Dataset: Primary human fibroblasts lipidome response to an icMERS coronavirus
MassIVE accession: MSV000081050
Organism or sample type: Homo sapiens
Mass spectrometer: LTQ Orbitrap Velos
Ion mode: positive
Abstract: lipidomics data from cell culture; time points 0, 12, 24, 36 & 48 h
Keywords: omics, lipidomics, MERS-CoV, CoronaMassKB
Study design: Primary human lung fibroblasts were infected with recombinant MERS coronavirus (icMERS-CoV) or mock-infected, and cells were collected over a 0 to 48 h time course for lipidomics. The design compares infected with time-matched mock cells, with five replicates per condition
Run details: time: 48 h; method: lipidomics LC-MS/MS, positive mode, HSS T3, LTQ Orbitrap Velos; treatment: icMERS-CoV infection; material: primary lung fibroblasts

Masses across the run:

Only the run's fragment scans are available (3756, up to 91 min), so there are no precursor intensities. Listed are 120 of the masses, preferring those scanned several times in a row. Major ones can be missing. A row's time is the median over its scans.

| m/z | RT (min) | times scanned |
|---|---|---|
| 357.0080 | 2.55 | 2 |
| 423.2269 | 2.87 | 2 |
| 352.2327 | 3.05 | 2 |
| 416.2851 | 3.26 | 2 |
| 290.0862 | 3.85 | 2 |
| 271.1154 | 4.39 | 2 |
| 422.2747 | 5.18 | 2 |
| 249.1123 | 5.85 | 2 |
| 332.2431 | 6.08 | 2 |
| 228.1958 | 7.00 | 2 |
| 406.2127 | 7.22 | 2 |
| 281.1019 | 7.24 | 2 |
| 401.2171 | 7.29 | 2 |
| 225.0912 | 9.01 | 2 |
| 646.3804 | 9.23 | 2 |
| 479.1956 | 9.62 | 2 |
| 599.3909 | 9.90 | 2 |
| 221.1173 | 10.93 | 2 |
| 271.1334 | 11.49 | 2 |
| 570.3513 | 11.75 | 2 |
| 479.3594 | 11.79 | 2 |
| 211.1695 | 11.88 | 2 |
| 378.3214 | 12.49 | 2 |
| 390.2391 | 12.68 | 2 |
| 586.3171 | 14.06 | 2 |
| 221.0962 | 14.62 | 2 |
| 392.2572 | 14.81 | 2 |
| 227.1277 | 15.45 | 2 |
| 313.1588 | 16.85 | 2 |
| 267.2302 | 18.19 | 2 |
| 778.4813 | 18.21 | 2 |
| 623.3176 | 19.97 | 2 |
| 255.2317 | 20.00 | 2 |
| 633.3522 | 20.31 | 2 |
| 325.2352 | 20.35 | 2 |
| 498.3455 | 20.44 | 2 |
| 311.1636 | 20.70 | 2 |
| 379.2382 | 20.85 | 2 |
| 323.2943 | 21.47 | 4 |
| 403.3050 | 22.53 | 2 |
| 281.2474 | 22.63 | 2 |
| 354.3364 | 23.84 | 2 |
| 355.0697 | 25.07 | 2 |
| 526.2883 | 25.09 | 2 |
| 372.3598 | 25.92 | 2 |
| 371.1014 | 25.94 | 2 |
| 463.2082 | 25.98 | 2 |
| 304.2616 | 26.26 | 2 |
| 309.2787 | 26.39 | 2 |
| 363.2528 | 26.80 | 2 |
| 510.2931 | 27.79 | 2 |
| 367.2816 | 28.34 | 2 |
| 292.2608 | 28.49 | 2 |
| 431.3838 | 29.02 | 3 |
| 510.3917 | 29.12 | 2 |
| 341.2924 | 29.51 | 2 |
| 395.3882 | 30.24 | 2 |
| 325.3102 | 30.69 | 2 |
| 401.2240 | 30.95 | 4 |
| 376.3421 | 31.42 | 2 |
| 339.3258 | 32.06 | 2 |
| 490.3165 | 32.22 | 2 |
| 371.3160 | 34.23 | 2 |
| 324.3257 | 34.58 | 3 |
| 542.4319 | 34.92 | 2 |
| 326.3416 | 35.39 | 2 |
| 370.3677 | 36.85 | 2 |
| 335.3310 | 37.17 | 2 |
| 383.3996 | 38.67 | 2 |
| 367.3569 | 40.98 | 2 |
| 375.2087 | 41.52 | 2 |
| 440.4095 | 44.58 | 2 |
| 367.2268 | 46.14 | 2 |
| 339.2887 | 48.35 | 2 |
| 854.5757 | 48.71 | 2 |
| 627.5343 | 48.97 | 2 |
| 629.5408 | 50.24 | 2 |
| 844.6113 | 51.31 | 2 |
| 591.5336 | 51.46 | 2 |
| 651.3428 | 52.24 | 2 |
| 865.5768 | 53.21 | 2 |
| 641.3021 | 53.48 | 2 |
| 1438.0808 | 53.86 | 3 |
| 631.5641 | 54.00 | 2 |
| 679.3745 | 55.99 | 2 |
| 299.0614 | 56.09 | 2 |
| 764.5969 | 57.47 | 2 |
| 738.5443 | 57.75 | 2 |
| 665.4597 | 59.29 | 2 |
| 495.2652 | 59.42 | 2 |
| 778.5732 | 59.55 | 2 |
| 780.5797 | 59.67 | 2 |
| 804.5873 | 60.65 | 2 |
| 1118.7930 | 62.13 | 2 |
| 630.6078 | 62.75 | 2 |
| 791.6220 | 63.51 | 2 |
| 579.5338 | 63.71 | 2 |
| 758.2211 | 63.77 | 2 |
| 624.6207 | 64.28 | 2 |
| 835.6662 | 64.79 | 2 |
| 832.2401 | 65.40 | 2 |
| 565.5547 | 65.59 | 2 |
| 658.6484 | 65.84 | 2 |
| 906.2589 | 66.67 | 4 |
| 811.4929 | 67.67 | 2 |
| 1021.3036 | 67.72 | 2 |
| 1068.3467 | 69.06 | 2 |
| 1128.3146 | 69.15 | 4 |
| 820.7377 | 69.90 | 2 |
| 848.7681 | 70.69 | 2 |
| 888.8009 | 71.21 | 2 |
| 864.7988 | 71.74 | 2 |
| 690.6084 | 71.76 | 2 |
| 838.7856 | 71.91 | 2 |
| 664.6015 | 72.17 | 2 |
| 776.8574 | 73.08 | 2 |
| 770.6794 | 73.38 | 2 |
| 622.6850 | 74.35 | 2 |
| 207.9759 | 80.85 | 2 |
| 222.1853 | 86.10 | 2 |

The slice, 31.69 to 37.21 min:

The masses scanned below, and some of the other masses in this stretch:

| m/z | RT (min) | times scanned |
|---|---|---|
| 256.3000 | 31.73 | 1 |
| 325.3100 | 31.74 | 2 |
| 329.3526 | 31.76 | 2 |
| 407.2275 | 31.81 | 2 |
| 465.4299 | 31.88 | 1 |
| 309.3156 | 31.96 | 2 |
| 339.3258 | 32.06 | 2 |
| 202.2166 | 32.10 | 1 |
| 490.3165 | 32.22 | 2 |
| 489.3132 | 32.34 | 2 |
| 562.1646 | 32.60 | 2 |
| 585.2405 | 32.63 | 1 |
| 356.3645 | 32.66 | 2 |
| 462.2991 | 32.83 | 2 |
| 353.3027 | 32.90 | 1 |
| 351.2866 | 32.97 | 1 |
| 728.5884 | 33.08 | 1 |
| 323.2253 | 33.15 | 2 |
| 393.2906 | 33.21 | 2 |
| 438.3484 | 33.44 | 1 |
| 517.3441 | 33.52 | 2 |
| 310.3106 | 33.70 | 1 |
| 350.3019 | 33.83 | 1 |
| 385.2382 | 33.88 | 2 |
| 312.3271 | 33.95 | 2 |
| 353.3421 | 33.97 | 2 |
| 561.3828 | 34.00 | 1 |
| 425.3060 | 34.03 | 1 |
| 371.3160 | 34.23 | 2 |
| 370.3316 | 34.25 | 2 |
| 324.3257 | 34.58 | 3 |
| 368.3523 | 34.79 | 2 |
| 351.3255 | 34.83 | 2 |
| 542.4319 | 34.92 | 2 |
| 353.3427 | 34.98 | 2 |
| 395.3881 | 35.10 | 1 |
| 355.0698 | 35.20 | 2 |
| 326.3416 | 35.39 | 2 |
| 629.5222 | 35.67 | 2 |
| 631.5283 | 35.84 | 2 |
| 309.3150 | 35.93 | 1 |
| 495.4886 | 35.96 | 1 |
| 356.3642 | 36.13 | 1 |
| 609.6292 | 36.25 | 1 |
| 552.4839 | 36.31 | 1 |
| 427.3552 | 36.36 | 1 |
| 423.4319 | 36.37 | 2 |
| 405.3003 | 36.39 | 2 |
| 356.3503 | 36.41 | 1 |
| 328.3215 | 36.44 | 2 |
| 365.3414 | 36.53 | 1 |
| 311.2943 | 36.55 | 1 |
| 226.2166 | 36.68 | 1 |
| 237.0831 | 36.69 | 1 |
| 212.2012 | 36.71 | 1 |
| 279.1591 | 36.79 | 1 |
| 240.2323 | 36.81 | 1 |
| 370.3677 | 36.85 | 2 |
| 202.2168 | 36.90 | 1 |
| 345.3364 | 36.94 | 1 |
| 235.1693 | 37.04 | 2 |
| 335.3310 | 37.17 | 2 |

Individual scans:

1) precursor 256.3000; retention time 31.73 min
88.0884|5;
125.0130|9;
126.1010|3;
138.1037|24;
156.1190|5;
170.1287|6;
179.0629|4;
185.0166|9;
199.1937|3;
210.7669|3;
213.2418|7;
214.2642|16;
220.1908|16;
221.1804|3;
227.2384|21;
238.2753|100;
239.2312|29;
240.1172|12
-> Tentative composition C17H38N+. Some main peaks are unassigned, so the spectrum may be mixed.

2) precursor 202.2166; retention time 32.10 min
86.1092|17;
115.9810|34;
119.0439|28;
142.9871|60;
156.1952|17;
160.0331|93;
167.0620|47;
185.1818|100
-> Tentative composition C12H28NO+. Some main peaks are unassigned, so the spectrum may be mixed.

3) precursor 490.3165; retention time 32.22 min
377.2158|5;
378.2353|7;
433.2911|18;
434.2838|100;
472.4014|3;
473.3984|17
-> Tentative composition C29H46O4P+. The selected precursor is its M+1 isotope peak.

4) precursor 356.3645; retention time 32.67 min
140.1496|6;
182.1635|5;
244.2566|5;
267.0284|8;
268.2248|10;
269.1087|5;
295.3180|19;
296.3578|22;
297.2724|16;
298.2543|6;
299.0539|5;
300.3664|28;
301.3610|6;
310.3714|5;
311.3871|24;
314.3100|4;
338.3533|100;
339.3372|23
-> Mass differences fit NH3 to 339.3372, H2O to 338.3533. Tentative formulas, best first: C21H46N3O+, score 0.30.

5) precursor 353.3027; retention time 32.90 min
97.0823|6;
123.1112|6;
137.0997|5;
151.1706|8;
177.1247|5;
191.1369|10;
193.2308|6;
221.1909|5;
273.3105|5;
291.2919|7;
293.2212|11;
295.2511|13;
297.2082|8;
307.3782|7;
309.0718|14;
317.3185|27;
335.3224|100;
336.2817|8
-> Tentative composition C22H41O3+. This scan alone may not settle the call.

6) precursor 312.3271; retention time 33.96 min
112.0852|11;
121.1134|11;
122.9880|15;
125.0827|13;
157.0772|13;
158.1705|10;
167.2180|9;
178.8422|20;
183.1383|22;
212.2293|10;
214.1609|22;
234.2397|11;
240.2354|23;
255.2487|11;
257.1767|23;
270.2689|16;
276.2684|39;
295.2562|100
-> Tentative composition C20H42NO+. This scan alone may not settle the call.

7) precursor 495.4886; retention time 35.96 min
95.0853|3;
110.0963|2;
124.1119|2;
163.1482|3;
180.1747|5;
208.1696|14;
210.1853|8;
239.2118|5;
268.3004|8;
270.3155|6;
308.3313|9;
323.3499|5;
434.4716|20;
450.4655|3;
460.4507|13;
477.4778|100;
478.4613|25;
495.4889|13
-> Likely formula C31H62N2O2 ([M+H]+, ion C31H63N2O2+).
Peak assignments:
- 495.4889 C31H63N2O2+ precursor
- 478.4613 C31H60NO2+ (loss of NH3)
- 477.4778 C31H61N2O+ (loss of H2O)
- 460.4507 C31H58NO+ (loss of H2O + NH3)
- 434.4716 C30H60N+ (loss of CH3NO2)
- 308.3313 C21H42N+
- 270.3155 C18H40N+
- 268.3004 C18H38N+
- 239.2118 C14H27N2O+
- 210.1853 C13H24NO+
- 208.1696 C13H22NO+
- 180.1747 C12H22N+

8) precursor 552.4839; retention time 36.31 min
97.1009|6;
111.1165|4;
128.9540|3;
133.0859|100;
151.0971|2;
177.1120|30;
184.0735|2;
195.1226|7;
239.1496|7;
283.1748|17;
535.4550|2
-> Tentatively CCCCCCCCCCCCCCCCCCOCCOCCOCCOCCOCCOCCO or a related isomer (C30H62O7, [M+NH4]+).
Peak assignments:
- 283.1748 C12H27O7+
- 239.1496 C10H23O6+
- 195.1226 C8H19O5+
- 111.1165 C8H15+
- 97.1009 C7H13+
Possible structures for C30H62O7 [M+NH4]+ (probability):
- 0.34 CCCCCCCCCCCCCCCCCCOCCOCCOCCOCCOCCOCCO
- 0.66 none of these

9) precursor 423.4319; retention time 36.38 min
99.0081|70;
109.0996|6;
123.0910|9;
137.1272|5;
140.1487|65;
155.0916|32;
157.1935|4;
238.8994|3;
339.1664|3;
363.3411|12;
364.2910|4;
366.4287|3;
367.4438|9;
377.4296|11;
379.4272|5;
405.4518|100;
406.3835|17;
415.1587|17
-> Tentative composition C27H55N2O+. This scan alone may not settle the call. Some main peaks are unassigned, so the spectrum may be mixed.

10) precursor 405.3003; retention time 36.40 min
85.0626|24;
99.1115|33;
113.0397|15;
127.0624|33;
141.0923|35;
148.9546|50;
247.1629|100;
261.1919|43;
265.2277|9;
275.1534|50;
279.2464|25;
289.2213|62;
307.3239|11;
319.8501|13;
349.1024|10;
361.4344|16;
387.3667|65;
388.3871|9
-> Tentative composition C25H41O4+. This scan alone may not settle the call. Some main peaks are unassigned, so the spectrum may be mixed.

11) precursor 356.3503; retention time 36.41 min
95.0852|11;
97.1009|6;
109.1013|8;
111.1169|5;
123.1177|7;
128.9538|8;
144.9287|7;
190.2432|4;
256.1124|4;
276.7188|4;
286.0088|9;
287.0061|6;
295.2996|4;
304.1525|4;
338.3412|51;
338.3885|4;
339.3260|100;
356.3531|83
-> Arachidoyl Ethanolamide, CCCCCCCCCCCCCCCCCCCC(=O)NCCO or a close isomer (C22H45NO2, [M+H]+). Class: Organonitrogen compounds.
Peak assignments:
- 356.3531 C22H46NO2+ precursor
- 339.3260 C22H43O2+ (loss of NH3)
- 338.3412 C22H44NO+ (loss of H2O)
- 295.2996 C20H39O+ (loss of C2H7NO)
- 123.1177 C9H15+
- 111.1169 C8H15+
- 109.1013 C8H13+
- 97.1009 C7H13+
- 95.0852 C7H11+
Possible structures for C22H45NO2 [M+H]+ (probability):
- 0.30 Arachidoyl Ethanolamide, CCCCCCCCCCCCCCCCCCCC(=O)NCCO
- 0.08 N-(3-hydroxypropyl)nonadecanamide, CCCCCCCCCCCCCCCCCCC(=O)NCCCO
- 0.04 N-(2-hydroxyethyl)-3,7,11,15-tetramethylhexadecanamide, CC(C)CCCC(C)CCCC(C)CCCC(C)CC(=O)NCCO
- 0.58 none of these

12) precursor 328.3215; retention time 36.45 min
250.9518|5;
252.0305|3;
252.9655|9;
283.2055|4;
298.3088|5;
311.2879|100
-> Tentative composition C20H42NO2+. This scan alone may not settle the call. Some main peaks are unassigned, so the spectrum may be mixed.

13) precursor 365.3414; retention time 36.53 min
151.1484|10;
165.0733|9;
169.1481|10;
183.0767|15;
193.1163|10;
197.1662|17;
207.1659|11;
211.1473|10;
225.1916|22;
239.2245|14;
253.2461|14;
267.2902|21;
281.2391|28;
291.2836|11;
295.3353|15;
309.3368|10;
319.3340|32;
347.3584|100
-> Tentative composition C24H45O2+. Some main peaks are unassigned, so the spectrum may be mixed.

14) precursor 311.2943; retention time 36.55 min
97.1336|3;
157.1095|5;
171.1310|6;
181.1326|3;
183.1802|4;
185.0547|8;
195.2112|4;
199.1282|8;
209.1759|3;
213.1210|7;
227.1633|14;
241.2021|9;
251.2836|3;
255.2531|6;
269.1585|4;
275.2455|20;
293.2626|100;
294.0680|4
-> Tentative composition C20H39O2+. Some main peaks are unassigned, so the spectrum may be mixed.

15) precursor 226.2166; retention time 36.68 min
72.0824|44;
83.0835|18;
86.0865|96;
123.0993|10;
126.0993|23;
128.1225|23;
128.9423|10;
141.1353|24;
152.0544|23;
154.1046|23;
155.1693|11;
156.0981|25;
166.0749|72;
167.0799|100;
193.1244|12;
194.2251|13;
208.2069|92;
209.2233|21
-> Tentative composition C14H28NO+. Some main peaks are unassigned, so the spectrum may be mixed.

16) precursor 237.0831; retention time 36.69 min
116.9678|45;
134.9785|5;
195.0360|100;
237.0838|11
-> Likely inorganic or metal-containing ion.

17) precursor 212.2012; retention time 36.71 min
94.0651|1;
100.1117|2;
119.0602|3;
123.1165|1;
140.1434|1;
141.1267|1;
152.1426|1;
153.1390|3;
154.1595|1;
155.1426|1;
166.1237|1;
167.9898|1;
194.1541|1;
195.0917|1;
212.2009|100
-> Likely formula C13H25NO ([M+H]+, ion C13H26NO+).

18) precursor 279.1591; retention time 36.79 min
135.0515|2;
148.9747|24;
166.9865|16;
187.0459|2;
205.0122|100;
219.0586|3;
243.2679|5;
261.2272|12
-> The ion is C16H23O4+. This scan alone may not settle the call. Some main peaks are unassigned, so the spectrum may be mixed.

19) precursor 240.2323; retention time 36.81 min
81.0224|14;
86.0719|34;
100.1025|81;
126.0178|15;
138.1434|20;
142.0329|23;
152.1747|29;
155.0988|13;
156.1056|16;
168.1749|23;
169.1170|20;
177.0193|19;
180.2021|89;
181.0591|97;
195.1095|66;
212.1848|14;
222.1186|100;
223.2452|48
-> By mass alone: 168.1749 C11H22N+.

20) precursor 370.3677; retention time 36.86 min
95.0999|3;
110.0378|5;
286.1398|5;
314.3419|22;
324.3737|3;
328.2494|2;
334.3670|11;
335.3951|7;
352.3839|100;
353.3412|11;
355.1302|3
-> Tentative composition C23H48NO2+. Some main peaks are unassigned, so the spectrum may be mixed.

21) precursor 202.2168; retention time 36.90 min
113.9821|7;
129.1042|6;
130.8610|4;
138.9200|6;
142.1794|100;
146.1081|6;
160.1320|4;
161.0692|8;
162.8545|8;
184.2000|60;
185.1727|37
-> Tentative composition C12H28NO+. This scan alone may not settle the call. Some main peaks are unassigned, so the spectrum may be mixed.

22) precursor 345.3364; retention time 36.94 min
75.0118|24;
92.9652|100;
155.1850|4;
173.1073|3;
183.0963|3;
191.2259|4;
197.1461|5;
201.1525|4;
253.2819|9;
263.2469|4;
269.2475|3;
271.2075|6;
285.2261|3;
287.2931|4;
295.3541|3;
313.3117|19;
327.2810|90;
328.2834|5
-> Tentative composition C21H45O3+. This scan alone may not settle the call. Some main peaks are unassigned, so the spectrum may be mixed.

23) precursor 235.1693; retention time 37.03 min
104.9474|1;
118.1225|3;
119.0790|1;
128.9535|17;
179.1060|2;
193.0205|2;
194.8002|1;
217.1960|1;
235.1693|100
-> Tentative composition C15H23O2+. The call may need more than this one scan.

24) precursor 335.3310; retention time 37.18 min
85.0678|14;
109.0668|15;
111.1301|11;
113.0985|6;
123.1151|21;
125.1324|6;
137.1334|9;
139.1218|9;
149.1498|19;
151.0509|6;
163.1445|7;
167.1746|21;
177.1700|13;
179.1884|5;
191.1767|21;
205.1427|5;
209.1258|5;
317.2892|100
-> The ion is C23H43O+. This scan alone may not settle the call. Some main peaks are unassigned, so the spectrum may be mixed.

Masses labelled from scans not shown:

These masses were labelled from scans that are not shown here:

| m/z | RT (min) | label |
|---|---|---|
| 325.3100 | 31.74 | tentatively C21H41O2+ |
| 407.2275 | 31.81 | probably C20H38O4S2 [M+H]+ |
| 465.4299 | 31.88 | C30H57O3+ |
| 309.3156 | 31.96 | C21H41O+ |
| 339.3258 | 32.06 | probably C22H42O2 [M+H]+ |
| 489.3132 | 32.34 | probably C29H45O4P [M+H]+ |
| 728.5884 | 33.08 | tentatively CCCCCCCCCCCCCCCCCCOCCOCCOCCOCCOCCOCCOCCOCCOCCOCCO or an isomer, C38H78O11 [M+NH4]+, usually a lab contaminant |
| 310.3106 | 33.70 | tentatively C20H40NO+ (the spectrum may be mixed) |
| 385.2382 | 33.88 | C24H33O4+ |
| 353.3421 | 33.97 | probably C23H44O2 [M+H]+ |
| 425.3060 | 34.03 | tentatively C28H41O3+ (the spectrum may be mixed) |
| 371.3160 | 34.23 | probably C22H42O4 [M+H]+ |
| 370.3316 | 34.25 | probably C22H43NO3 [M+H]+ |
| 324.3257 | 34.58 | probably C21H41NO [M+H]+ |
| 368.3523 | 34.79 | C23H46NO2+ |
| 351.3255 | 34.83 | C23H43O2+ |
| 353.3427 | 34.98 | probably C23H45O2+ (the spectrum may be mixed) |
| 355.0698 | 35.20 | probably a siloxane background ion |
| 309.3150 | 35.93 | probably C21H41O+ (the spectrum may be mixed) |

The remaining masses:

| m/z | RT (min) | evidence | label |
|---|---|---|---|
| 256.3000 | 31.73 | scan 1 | tentatively C17H38N+ (the spectrum may be mixed) |
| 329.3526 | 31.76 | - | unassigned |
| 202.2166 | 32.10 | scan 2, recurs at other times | tentatively C12H28NO+ (the spectrum may be mixed) (perhaps background, or a peak's tail) |
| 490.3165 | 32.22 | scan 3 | perhaps an isotope peak of C29H46O4P+ |
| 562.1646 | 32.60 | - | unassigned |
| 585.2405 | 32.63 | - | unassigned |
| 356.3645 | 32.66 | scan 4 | unassigned |
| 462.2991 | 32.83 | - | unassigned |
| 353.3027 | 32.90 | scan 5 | tentatively C22H41O3+ |
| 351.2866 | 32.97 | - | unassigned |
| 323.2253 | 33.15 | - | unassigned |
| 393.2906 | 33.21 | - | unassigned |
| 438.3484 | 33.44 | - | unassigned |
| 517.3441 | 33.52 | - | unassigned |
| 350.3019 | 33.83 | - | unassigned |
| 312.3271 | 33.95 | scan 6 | tentatively C20H42NO+ |
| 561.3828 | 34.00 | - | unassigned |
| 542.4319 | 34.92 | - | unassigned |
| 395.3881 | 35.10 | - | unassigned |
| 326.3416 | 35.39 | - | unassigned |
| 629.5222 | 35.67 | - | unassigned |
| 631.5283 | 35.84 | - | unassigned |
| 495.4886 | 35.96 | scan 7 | probably C31H62N2O2 [M+H]+ |
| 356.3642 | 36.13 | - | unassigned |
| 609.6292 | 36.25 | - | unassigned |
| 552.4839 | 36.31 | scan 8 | tentatively CCCCCCCCCCCCCCCCCCOCCOCCOCCOCCOCCOCCO or an isomer, C30H62O7 [M+NH4]+, usually a lab contaminant |
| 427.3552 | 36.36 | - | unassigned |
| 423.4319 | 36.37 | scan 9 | tentatively C27H55N2O+ (the spectrum may be mixed) |
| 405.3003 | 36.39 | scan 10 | tentatively C25H41O4+ (the spectrum may be mixed) |
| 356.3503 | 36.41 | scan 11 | Arachidoyl Ethanolamide or an isomer, C22H45NO2 [M+H]+ |
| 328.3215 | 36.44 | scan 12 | tentatively C20H42NO2+ (the spectrum may be mixed) |
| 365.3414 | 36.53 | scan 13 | tentatively C24H45O2+ (the spectrum may be mixed) |
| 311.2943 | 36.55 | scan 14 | tentatively C20H39O2+ (the spectrum may be mixed) |
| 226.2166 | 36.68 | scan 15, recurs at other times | tentatively C14H28NO+ (the spectrum may be mixed) (perhaps background, or a peak's tail) |
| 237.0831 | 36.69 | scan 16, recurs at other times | probably an inorganic or metal-containing ion (perhaps background, or a peak's tail) |
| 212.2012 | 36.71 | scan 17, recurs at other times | probably C13H25NO [M+H]+ (perhaps background, or a peak's tail) |
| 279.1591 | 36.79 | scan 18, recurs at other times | probably C16H23O4+ (the spectrum may be mixed) (perhaps background, or a peak's tail) |
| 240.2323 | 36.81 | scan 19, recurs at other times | unassigned (perhaps background, or a peak's tail) |
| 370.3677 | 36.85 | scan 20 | tentatively C23H48NO2+ (the spectrum may be mixed) |
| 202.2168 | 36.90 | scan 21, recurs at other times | tentatively C12H28NO+ (the spectrum may be mixed) (perhaps background, or a peak's tail) |
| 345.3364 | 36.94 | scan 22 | tentatively C21H45O3+ (the spectrum may be mixed) |
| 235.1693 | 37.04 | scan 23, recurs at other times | tentatively C15H23O2+ (perhaps background, or a peak's tail) |
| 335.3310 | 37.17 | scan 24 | probably C23H43O+ (the spectrum may be mixed) |